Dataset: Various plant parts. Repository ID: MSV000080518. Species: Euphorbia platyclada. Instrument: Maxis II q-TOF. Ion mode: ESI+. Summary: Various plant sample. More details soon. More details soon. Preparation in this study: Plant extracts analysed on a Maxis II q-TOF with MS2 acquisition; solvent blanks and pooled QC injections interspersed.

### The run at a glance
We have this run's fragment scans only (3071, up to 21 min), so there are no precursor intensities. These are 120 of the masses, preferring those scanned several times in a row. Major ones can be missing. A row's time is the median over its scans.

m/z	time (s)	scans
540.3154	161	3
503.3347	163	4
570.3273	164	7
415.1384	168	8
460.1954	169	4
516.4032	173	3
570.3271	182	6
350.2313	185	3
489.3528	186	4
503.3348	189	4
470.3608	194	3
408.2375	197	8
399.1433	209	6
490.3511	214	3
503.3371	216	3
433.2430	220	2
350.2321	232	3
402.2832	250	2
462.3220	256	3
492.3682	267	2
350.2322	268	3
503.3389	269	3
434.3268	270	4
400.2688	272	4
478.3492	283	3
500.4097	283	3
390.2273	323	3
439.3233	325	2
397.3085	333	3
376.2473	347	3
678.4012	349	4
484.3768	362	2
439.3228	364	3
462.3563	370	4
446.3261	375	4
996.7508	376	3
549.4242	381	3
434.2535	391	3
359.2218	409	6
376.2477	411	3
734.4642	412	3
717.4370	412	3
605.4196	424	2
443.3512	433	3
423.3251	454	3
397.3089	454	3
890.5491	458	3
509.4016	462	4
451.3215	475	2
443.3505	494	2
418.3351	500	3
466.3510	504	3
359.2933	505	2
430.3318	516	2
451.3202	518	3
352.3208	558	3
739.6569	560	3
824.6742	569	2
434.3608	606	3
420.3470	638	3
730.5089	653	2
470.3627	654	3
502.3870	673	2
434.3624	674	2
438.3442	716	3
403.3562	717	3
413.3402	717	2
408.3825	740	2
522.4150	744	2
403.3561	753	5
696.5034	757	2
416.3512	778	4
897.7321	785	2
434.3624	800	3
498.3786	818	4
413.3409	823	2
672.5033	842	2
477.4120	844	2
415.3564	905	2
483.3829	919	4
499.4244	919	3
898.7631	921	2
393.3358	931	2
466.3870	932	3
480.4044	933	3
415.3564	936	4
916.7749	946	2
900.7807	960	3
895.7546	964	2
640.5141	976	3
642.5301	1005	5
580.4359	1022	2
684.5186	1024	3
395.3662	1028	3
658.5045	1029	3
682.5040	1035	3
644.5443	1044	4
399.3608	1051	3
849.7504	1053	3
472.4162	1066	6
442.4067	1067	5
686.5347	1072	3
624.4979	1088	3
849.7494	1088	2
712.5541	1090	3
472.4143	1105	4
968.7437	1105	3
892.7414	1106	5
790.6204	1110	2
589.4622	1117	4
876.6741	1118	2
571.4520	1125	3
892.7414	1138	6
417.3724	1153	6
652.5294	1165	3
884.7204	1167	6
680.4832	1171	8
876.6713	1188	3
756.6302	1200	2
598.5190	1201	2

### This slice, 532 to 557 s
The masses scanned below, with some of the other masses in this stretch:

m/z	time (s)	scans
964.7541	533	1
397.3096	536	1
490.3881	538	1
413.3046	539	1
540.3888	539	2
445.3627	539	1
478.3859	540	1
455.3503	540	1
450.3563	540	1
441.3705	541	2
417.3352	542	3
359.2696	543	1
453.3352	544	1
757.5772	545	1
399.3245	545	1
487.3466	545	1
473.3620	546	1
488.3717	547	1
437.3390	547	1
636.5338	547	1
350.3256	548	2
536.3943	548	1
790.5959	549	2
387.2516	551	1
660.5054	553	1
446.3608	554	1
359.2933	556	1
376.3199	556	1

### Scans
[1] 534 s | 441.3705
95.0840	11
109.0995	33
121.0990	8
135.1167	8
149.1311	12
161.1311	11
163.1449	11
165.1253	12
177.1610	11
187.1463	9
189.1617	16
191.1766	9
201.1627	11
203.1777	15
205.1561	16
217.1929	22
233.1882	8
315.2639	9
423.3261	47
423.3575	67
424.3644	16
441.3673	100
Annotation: Ion C30H49O2+, likely [M+H]+ of C30H48O2; structure open. Confidence 0.83. Class: Prenol lipids.
Peaks:
441.3673: precursor
423.3575: C30H47O+ loss of H2O
315.2639: C22H35O+ loss of C8H14O
233.1882: C16H25O+
205.1561: C14H21O+
201.1627: C15H21+
187.1463: C14H19+
165.1253: C11H17O+
135.1167: C10H15+
109.0995: C8H13+
95.0840: C7H11+

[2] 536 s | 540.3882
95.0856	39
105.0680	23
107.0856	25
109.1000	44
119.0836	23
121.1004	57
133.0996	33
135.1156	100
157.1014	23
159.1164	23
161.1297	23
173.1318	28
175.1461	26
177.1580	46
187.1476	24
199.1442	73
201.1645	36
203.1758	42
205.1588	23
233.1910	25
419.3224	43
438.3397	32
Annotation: Ion formula probably C30H54NO7+. Another ion of the same compound would help confirm this. Confidence 0.73.
Peaks:
233.1910: C16H25O+
205.1588: C14H21O+
201.1645: C15H21+
187.1476: C14H19+
175.1461: C13H19+
173.1318: C13H17+
159.1164: C12H15+
157.1014: C12H13+
135.1156: C10H15+
119.0836: C9H11+
109.1000: C8H13+
107.0856: C8H11+
105.0680: C8H9+
95.0856: C7H11+

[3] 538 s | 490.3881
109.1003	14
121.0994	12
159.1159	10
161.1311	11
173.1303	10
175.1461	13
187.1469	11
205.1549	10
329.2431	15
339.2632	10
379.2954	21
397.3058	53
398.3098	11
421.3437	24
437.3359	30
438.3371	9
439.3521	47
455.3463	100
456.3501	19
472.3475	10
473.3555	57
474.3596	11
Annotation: Ion formula probably C30H52NO4+. Confidence 0.75.
Peaks:
455.3463: C30H47O3+ loss of H2O + NH3
437.3359: C30H45O2+ loss of 2 H2O + NH3
397.3058: C27H41O2+
379.2954: C27H39O+
329.2431: C22H33O2+ loss of C8H19NO2
187.1469: C14H19+
175.1461: C13H19+
173.1303: C13H17+
159.1159: C12H15+
109.1003: C8H13+

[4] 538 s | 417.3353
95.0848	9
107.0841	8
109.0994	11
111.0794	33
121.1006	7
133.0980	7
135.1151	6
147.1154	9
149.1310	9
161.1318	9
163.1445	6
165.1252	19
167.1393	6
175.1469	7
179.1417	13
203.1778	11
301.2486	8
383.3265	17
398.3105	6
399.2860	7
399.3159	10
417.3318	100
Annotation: The ion is C27H45O3+. Confidence 1.00.
Peaks:
417.3318: precursor
301.2486: C21H33O+ loss of C6H12O2
179.1417: C12H19O+
175.1469: C13H19+
165.1252: C11H17O+
147.1154: C11H15+
135.1151: C10H15+
111.0794: C7H11O+
109.0994: C8H13+
107.0841: C8H11+
95.0848: C7H11+

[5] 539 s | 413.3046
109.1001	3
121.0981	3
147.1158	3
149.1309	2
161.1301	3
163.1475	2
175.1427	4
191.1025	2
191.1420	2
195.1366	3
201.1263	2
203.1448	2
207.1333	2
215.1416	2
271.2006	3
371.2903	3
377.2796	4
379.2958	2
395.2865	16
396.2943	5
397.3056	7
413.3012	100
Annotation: Ion formula probably C27H41O3+. Possibly formed in the source.

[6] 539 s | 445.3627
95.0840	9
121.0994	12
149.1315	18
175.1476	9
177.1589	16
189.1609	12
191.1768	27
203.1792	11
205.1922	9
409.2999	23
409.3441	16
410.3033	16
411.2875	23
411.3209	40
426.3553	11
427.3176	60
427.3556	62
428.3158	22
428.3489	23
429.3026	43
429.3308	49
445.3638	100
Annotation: Neutral losses: 2 H2O to 409.3441.

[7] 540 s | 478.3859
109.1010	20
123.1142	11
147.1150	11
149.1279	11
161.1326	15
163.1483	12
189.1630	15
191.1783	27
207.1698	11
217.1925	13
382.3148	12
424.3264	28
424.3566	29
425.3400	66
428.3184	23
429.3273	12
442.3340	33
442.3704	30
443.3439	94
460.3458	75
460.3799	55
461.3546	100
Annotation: The ion is C29H52NO4+. A better scan would help confirm this.

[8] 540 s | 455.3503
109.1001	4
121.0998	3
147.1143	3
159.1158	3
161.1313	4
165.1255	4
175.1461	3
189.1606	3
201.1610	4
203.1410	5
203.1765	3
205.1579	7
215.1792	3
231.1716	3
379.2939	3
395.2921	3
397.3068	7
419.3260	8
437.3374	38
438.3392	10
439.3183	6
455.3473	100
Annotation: Ion C30H47O3+, likely [M+H]+ of C30H46O3; structure open. Confidence 0.78.
Peaks:
455.3473: precursor
439.3183: C29H43O3+ loss of CH4
437.3374: C30H45O2+ loss of H2O
419.3260: C30H43O+ loss of 2 H2O
397.3068: C27H41O2+ loss of C3H6O
395.2921: C27H39O2+ loss of C3H8O
231.1716: C16H23O+
215.1792: C16H23+
205.1579: C14H21O+
203.1410: C14H19O+
201.1610: C15H21+
175.1461: C13H19+
165.1255: C11H17O+
159.1158: C12H15+
109.1001: C8H13+

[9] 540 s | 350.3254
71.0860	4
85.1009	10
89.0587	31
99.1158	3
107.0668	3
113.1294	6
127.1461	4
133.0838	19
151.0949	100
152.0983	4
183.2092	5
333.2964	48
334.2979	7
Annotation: [M+NH4]+ of C19H40O4; a weak lead is 2-[2-(2-tridecoxyethoxy)ethoxy]ethanol, CCCCCCCCCCCCCOCCOCCOCCO or something close to it. Confidence 0.52. Class: Organooxygen compounds.
Chance of each structure for C19H40O4 [M+NH4]+:
2-[2-(2-tridecoxyethoxy)ethoxy]ethanol, CCCCCCCCCCCCCOCCOCCOCCO 41%
not listed 59%
Peaks:
333.2964: C19H41O4+ loss of NH3
183.2092: C13H27+
151.0949: C6H15O4+ loss of C13H29N
127.1461: C9H19+
85.1009: C6H13+
71.0860: C5H11+

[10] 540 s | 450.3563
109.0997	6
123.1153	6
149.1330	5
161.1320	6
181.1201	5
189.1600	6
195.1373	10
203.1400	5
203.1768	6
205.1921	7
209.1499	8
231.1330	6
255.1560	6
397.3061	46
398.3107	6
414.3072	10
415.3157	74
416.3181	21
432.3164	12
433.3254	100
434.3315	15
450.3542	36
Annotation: Ion C27H48NO4+, likely [M+NH4]+ of C27H44O4; structure open. Confidence 0.95.
Peaks:
450.3542: precursor
433.3254: C27H45O4+ loss of NH3
415.3157: C27H43O3+ loss of H2O + NH3
397.3061: C27H41O2+ loss of 2 H2O + NH3
255.1560: C14H23O4+ loss of C13H25N
195.1373: C12H19O2+
181.1201: C11H17O2+
123.1153: C9H15+
109.0997: C8H13+

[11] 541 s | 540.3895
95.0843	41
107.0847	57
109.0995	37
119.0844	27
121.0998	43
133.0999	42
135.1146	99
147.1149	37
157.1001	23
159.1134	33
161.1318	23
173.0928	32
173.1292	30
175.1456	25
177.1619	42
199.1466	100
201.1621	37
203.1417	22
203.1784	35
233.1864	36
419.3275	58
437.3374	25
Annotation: Ion formula probably C30H54NO7+. Another ion of the same compound would help confirm this. Confidence 0.67.
Peaks:
203.1417: C14H19O+
201.1621: C15H21+
199.1466: C15H19+
157.1001: C12H13+
147.1149: C11H15+
119.0844: C9H11+
109.0995: C8H13+
107.0847: C8H11+
95.0843: C7H11+

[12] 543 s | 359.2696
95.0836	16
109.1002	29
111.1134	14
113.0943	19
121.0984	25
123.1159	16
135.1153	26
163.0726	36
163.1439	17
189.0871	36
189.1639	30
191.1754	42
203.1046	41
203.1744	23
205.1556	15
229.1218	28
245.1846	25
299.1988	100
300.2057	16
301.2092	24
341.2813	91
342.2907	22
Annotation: Unassigned.

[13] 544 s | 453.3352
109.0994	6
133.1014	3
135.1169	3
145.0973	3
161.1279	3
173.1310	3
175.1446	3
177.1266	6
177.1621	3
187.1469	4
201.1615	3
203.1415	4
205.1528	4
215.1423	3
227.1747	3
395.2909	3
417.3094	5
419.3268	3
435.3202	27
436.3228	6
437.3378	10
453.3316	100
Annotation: Ion formula probably C30H45O3+. Confidence 0.57.
Peaks:
453.3316: precursor
435.3202: C30H43O2+ loss of H2O
417.3094: C30H41O+ loss of 2 H2O
395.2909: C27H39O2+ loss of C3H6O
215.1423: C15H19O+
203.1415: C14H19O+
201.1615: C15H21+
187.1469: C14H19+
177.1266: C12H17O+
173.1310: C13H17+
135.1169: C10H15+
109.0994: C8H13+

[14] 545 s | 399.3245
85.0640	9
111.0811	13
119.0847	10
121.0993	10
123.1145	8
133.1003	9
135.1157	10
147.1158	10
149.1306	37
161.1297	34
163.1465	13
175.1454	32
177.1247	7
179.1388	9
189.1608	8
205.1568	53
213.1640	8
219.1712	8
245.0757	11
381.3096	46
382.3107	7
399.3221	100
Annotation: Ion C27H43O2+, likely [M+H]+ of C27H42O2; structure open. Confidence 0.84.
Peaks:
399.3221: precursor
213.1640: C16H21+ loss of C11H22O2
205.1568: C14H21O+ loss of C13H22O
163.1465: C12H19+
147.1158: C11H15+
135.1157: C10H15+
119.0847: C9H11+
111.0811: C7H11O+
85.0640: C5H9O+

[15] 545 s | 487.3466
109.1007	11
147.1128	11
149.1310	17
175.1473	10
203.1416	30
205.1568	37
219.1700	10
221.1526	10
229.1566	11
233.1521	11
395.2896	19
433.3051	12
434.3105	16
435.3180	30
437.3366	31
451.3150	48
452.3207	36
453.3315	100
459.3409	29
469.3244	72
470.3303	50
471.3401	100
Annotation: The ion is C30H47O5+. Much of the strong signal is not assigned to this ion.

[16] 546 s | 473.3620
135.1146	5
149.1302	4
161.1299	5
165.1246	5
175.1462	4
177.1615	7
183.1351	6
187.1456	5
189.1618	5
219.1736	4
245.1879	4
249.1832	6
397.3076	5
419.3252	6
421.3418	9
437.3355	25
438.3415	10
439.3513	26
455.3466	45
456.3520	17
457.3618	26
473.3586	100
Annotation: The ion is C30H49O4+. A better scan would help confirm this. Confidence 0.95.
Peaks:
473.3586: precursor
455.3466: C30H47O3+ loss of H2O
437.3355: C30H45O2+ loss of 2 H2O
419.3252: C30H43O+ loss of 3 H2O
397.3076: C27H41O2+ loss of C3H8O2
249.1832: C16H25O2+
245.1879: C17H25O+
219.1736: C15H23O+
187.1456: C14H19+
175.1462: C13H19+
135.1146: C10H15+

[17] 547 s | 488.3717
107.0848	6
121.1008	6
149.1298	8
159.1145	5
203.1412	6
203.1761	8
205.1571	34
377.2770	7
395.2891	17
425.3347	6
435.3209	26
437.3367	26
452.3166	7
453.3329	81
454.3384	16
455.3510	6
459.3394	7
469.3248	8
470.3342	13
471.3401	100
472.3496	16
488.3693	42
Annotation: Ion C30H50NO4+, likely [M+NH4]+ of C30H46O4; structure open. Confidence 0.95.
Peaks:
488.3693: precursor
453.3329: C30H45O3+ loss of H2O + NH3
435.3209: C30H43O2+ loss of 2 H2O + NH3
395.2891: C27H39O2+
205.1571: C14H21O+
203.1412: C14H19O+
107.0848: C8H11+

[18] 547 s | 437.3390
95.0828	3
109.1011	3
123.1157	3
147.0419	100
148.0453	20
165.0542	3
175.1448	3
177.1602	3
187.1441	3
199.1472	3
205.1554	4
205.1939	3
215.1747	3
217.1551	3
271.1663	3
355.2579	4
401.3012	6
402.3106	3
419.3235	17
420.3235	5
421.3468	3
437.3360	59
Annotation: Ion formula probably C30H45O2+. A better scan would help confirm this. Confidence 0.81.
Peaks:
437.3360: precursor
147.0419: C9H7O2+

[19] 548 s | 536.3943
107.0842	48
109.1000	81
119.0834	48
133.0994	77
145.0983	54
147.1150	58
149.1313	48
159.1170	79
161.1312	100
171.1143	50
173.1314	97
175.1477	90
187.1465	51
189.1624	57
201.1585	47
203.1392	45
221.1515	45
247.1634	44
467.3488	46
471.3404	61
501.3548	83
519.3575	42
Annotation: Ion formula probably C31H54NO6+. Confidence 0.59.
Peaks:
501.3548: C31H49O5+ loss of H2O + NH3
471.3404: C30H47O4+
221.1515: C14H21O2+
187.1465: C14H19+
175.1477: C13H19+
173.1314: C13H17+
159.1170: C12H15+
147.1150: C11H15+
119.0834: C9H11+
109.1000: C8H13+
107.0842: C8H11+

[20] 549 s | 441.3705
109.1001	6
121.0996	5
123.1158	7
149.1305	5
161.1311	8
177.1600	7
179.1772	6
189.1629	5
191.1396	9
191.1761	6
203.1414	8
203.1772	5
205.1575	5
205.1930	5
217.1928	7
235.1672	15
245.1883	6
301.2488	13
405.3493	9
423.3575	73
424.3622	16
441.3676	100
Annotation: Ion C30H49O2+, likely [M+H]+ of C30H48O2; structure open. Confidence 0.83.
Peaks:
441.3676: precursor
423.3575: C30H47O+ loss of H2O
405.3493: C30H45+ loss of 2 H2O
301.2488: C21H33O+ loss of C9H16O
245.1883: C17H25O+ loss of C13H24O
235.1672: C15H23O2+
205.1575: C14H21O+
203.1414: C14H19O+
179.1772: C13H23+
123.1158: C9H15+
109.1001: C8H13+

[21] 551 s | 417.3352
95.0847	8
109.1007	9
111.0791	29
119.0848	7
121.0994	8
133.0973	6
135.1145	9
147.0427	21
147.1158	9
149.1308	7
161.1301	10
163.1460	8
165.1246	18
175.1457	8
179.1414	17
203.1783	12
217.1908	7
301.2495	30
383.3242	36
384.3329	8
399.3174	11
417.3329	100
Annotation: The ion is C27H45O3+. Confidence 1.00.
Peaks:
417.3329: precursor
301.2495: C21H33O+ loss of C6H12O2
179.1414: C12H19O+
175.1457: C13H19+
163.1460: C12H19+
147.1158: C11H15+
147.0427: C9H7O2+
119.0848: C9H11+
111.0791: C7H11O+
109.1007: C8H13+
95.0847: C7H11+

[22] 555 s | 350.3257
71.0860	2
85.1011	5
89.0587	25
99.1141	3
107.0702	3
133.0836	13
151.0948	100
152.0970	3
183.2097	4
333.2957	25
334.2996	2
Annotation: Likely 2-[2-(2-tridecoxyethoxy)ethoxy]ethanol, CCCCCCCCCCCCCOCCOCCOCCO or a close isomer (C19H40O4, [M+NH4]+). Confidence 0.71. Class: Organooxygen compounds.
Peaks:
333.2957: C19H41O4+ loss of NH3
151.0948: C6H15O4+ loss of C13H29N
85.1011: C6H13+

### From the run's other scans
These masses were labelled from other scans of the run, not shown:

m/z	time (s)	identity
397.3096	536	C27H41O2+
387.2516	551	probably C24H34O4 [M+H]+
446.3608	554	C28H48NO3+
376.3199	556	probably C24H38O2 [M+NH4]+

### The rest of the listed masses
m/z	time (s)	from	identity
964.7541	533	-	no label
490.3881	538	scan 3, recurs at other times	tentatively C30H52NO4+ (perhaps background, or a peak's tail)
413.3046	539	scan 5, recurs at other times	tentatively C27H41O3+ (perhaps background, or a peak's tail)
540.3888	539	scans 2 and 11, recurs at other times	tentatively C30H54NO7+ (perhaps background, or a peak's tail)
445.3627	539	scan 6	no label
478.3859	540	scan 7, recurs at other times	probably C29H52NO4+ (perhaps background, or a peak's tail)
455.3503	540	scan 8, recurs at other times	probably C30H46O3 [M+H]+ (perhaps background, or a peak's tail)
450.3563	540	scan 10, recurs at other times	probably C27H44O4 [M+NH4]+ (perhaps background, or a peak's tail)
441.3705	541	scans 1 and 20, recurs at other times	probably C30H48O2 [M+H]+ (perhaps background, or a peak's tail)
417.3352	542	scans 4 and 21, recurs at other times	C27H45O3+ (perhaps background, or a peak's tail)
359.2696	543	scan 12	no label
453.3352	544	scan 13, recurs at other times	tentatively C30H45O3+ (perhaps background, or a peak's tail)
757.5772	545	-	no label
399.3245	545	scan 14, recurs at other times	probably C27H42O2 [M+H]+ (perhaps background, or a peak's tail)
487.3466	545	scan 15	probably C30H47O5+ (the spectrum may be mixed)
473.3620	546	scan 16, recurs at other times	probably C30H49O4+ (perhaps background, or a peak's tail)
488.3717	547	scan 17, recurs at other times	probably C30H46O4 [M+NH4]+ (perhaps background, or a peak's tail)
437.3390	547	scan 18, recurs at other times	tentatively C30H45O2+ (perhaps background, or a peak's tail)
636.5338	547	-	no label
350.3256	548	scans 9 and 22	likely 2-[2-(2-tridecoxyethoxy)ethoxy]ethanol or an isomer, C19H40O4 [M+NH4]+, usually a lab contaminant
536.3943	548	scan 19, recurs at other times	tentatively C31H54NO6+ (perhaps background, or a peak's tail)
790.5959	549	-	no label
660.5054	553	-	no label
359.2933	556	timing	probably [M+H]+ of the molecule that gives 376.3199 (C24H38O2)

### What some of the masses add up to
- At 556 s, 2 masses probably come from one molecule, C24H38O2: 376.3199 [M+NH4]+ and 359.2933 [M+H]+.